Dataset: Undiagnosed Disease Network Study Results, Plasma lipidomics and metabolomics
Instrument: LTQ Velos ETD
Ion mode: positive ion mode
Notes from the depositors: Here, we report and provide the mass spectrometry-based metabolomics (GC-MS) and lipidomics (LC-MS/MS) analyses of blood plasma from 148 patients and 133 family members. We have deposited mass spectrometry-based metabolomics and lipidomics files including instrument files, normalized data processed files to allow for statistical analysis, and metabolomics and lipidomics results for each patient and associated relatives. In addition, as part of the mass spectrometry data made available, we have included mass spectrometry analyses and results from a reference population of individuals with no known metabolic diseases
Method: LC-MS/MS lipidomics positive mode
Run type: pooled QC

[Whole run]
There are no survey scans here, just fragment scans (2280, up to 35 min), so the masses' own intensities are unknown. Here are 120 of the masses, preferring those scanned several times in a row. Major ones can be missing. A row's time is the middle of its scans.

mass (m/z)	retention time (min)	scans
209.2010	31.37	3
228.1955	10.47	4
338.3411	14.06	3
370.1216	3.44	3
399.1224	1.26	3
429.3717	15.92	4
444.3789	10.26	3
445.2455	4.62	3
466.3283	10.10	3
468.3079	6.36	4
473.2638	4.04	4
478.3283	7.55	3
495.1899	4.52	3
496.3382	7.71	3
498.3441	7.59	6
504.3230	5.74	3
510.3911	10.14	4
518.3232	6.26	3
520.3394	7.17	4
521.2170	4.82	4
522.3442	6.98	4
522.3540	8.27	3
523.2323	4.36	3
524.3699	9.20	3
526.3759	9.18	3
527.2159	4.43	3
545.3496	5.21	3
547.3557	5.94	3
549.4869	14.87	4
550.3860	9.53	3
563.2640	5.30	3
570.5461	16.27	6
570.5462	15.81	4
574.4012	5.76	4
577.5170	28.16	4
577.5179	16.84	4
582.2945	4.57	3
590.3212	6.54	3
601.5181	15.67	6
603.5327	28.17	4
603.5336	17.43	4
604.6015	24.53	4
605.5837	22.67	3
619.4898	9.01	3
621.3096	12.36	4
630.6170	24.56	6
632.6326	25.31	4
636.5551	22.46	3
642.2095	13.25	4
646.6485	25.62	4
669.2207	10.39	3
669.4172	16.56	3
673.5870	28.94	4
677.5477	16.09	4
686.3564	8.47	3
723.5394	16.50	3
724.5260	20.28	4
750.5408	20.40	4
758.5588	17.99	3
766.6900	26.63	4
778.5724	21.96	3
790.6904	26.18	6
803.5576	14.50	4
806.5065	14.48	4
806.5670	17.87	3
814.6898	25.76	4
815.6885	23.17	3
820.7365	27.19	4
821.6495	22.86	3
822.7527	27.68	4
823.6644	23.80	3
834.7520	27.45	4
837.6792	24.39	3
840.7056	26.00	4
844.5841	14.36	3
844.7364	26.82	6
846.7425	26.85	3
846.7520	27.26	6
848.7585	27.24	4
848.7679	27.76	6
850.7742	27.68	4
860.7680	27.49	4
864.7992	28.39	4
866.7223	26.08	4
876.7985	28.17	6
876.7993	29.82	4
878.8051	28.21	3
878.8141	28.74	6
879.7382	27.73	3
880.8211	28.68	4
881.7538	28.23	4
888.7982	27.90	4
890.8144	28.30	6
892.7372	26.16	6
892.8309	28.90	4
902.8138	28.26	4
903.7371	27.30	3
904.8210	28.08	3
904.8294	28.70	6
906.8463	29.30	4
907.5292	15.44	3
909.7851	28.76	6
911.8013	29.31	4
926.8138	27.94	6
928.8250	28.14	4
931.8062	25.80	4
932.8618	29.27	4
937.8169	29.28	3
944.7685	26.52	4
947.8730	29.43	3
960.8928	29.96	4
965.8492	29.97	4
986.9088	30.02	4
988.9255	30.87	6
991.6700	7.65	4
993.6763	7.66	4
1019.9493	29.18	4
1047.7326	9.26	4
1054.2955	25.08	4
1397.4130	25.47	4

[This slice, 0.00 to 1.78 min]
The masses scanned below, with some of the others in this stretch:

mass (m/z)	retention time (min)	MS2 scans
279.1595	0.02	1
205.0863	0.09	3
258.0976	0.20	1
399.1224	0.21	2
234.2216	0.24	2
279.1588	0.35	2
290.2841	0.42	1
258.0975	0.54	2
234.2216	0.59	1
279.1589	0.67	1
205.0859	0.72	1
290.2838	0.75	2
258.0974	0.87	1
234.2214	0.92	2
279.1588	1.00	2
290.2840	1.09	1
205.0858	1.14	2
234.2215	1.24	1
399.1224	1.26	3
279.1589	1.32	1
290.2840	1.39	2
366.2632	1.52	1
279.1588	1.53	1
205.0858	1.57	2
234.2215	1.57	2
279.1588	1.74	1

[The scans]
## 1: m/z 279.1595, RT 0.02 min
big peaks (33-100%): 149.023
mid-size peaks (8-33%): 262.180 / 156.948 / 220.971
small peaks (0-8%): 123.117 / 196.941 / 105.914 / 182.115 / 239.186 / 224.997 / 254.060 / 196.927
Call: C16H23O4+; most likely C16H22O4 as [M+H]+. No structure assigned. Estimated probability 0.94. Class: Benzene and substituted derivatives.
Peak assignments:
123.117 = C9H15+
149.023 = C8H5O3+

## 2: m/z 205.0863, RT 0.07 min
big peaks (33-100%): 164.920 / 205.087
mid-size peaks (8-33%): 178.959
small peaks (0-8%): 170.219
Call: Reads as inorganic or metal-containing ion. A better scan would help confirm this. Estimated probability 0.67.

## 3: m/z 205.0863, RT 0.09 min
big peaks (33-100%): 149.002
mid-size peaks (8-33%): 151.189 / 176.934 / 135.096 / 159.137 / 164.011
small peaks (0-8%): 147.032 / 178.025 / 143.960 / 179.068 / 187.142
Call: Reads as inorganic or metal-containing ion. A better scan would help confirm this. Estimated probability 0.74.

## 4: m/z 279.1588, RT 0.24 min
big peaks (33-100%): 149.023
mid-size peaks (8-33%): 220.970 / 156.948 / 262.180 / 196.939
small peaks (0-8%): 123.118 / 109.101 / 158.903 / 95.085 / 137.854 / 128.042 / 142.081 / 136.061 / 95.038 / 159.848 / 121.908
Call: C16H23O4+; most likely C16H22O4 as [M+H]+. No structure assigned. Estimated probability 0.86. Class: Benzene and substituted derivatives. A better scan would help confirm this.
Peak assignments:
95.085 = C7H11+
109.101 = C8H13+
123.118 = C9H15+
149.023 = C8H5O3+

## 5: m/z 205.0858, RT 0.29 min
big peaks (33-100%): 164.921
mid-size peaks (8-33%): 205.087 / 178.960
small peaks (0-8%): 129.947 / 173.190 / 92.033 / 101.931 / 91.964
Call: Reads as inorganic or metal-containing ion. A better scan would help confirm this. Estimated probability 0.78.

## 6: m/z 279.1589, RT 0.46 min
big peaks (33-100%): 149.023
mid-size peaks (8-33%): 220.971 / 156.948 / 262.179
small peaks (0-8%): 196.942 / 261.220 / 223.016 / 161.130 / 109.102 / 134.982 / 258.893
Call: C16H23O4+; most likely C16H22O4 as [M+H]+. No structure assigned. Estimated probability 0.91. Class: Benzene and substituted derivatives. A better scan would help confirm this.
Peak assignments:
149.023 = C8H5O3+

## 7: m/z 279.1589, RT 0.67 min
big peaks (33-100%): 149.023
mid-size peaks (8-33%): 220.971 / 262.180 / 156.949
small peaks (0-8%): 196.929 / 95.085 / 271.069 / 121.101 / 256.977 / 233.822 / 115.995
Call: C16H23O4+; most likely C16H22O4 as [M+H]+. No structure assigned. Estimated probability 0.95. Class: Benzene and substituted derivatives.
Peak assignments:
95.085 = C7H11+
121.101 = C9H13+
149.023 = C8H5O3+

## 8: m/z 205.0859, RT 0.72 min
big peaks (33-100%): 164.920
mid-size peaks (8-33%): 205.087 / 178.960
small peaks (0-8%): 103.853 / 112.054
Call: Best ion formula, uncertain: C12H13O3+. A better scan would help confirm this.

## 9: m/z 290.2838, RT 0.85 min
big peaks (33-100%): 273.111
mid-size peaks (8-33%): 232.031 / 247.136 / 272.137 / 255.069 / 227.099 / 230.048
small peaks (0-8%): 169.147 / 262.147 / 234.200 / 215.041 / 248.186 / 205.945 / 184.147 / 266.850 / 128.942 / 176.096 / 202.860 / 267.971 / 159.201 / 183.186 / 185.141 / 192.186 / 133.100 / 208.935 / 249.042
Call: The ion is C20H36N+. A better scan would help confirm this. Some main peaks are unassigned, so the spectrum may be mixed.

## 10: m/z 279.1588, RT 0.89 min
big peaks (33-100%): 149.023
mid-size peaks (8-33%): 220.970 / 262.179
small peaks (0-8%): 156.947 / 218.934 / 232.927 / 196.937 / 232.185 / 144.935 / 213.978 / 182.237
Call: C16H23O4+; most likely C16H22O4 as [M+H]+. No structure assigned. Estimated probability 0.95. Class: Benzene and substituted derivatives.
Peak assignments:
149.023 = C8H5O3+

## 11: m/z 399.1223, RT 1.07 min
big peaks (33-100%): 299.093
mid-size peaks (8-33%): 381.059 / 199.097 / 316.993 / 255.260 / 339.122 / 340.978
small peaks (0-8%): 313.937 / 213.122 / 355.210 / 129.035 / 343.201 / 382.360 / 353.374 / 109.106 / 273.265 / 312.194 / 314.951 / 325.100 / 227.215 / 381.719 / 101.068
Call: Unknown.

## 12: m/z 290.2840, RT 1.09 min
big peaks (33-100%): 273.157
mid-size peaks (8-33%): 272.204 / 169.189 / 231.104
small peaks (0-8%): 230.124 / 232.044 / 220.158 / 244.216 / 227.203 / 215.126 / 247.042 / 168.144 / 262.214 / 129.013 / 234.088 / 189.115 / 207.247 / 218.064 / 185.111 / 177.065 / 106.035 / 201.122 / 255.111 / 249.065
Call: The ion is C20H36N+. A better scan would help confirm this. Some main peaks are unassigned, so the spectrum may be mixed.

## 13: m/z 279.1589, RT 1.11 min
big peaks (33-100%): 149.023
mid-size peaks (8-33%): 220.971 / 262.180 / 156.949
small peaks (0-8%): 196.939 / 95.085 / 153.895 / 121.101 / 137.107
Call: C16H23O4+; most likely C16H22O4 as [M+H]+. No structure assigned. Estimated probability 0.95. Class: Benzene and substituted derivatives.
Peak assignments:
95.085 = C7H11+
149.023 = C8H5O3+

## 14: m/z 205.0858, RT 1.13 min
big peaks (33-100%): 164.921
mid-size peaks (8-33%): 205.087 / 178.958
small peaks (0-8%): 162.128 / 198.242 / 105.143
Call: Reads as inorganic or metal-containing ion. A better scan would help confirm this. Estimated probability 0.78.

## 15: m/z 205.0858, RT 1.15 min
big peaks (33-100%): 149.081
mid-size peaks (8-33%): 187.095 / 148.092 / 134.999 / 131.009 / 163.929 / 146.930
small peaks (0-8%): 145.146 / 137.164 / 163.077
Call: Best ion formula, uncertain: C12H13O3+. A better scan would help confirm this. Some main peaks are unassigned, so the spectrum may be mixed.

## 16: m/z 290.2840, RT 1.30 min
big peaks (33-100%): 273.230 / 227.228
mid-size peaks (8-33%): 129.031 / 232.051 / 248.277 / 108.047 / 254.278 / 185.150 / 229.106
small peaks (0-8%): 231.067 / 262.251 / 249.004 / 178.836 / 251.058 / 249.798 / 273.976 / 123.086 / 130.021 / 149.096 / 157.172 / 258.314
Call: Best ion formula, uncertain: C20H36N+. A better scan would help confirm this. Some main peaks are unassigned, so the spectrum may be mixed.

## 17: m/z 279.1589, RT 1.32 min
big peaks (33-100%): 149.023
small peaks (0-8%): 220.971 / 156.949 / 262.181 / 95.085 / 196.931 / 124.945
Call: C16H23O4+; most likely C16H22O4 as [M+H]+. No structure assigned. Estimated probability 0.96. Class: Benzene and substituted derivatives.
Peak assignments:
95.085 = C7H11+
149.023 = C8H5O3+

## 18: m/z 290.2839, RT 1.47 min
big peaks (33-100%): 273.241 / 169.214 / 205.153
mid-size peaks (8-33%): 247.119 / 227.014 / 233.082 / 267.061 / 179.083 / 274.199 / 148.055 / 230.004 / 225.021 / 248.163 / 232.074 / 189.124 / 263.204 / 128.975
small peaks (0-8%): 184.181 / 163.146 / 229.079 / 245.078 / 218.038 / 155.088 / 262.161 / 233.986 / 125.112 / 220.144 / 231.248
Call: Best ion formula, uncertain: C20H36N+. A better scan would help confirm this. Some main peaks are unassigned, so the spectrum may be mixed.

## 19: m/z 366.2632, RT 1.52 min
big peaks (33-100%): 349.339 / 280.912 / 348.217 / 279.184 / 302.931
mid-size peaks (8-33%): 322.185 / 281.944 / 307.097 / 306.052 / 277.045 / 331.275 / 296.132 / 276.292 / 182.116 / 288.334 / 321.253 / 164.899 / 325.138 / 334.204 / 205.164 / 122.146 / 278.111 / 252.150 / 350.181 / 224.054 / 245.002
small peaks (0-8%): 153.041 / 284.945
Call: Best ion formula, uncertain: C21H36NO4+. A better scan would help confirm this. Some main peaks are unassigned, so the spectrum may be mixed.

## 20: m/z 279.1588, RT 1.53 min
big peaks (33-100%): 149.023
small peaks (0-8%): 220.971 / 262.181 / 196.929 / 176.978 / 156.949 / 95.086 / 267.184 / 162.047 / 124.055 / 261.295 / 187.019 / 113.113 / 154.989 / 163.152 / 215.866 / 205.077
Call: C16H23O4+; most likely C16H22O4 as [M+H]+. No structure assigned. Estimated probability 0.95. Class: Benzene and substituted derivatives.
Peak assignments:
149.023 = C8H5O3+

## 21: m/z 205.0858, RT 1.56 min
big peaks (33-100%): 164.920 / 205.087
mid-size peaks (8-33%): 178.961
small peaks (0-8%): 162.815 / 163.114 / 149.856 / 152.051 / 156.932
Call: Reads as inorganic or metal-containing ion. A better scan would help confirm this. Estimated probability 0.78.

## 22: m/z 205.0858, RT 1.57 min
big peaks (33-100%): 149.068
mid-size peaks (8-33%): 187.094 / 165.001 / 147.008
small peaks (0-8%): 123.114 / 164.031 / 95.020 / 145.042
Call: Reads as siloxane background ion. A better scan would help confirm this. Estimated probability 0.93.

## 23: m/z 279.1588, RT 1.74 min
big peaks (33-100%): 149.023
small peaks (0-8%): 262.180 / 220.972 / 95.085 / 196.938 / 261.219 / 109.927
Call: C16H23O4+; most likely C16H22O4 as [M+H]+. No structure assigned. Estimated probability 0.97. Class: Benzene and substituted derivatives.
Peak assignments:
149.023 = C8H5O3+

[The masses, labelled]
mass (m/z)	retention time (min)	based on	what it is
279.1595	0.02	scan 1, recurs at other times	probably C16H22O4 [M+H]+ (perhaps background, or a peak's tail)
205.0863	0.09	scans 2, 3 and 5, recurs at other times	probably an inorganic or metal-containing ion (perhaps background, or a peak's tail)
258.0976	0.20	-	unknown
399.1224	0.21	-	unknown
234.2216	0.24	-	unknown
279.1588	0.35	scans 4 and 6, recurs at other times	probably C16H22O4 [M+H]+ (perhaps background, or a peak's tail)
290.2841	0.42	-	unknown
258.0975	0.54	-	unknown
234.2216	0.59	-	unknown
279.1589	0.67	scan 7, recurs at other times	probably C16H22O4 [M+H]+ (perhaps background, or a peak's tail)
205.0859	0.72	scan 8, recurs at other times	tentatively C12H13O3+ (perhaps background, or a peak's tail)
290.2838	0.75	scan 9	probably C20H36N+ (the spectrum may be mixed)
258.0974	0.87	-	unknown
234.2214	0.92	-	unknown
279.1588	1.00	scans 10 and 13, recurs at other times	probably C16H22O4 [M+H]+ (perhaps background, or a peak's tail)
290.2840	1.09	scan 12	probably C20H36N+ (the spectrum may be mixed)
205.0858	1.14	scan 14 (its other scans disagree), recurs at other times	probably an inorganic or metal-containing ion (perhaps background, or a peak's tail)
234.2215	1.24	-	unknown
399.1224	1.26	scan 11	unknown
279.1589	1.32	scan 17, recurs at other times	probably C16H22O4 [M+H]+ (perhaps background, or a peak's tail)
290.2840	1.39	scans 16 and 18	tentatively C20H36N+ (the spectrum may be mixed)
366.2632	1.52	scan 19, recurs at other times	tentatively C21H36NO4+ (the spectrum may be mixed) (perhaps background, or a peak's tail)
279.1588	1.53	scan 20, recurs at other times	probably C16H22O4 [M+H]+ (perhaps background, or a peak's tail)
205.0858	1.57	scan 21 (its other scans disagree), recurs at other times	probably an inorganic or metal-containing ion (perhaps background, or a peak's tail)
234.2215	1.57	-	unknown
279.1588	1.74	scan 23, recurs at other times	probably C16H22O4 [M+H]+ (perhaps background, or a peak's tail)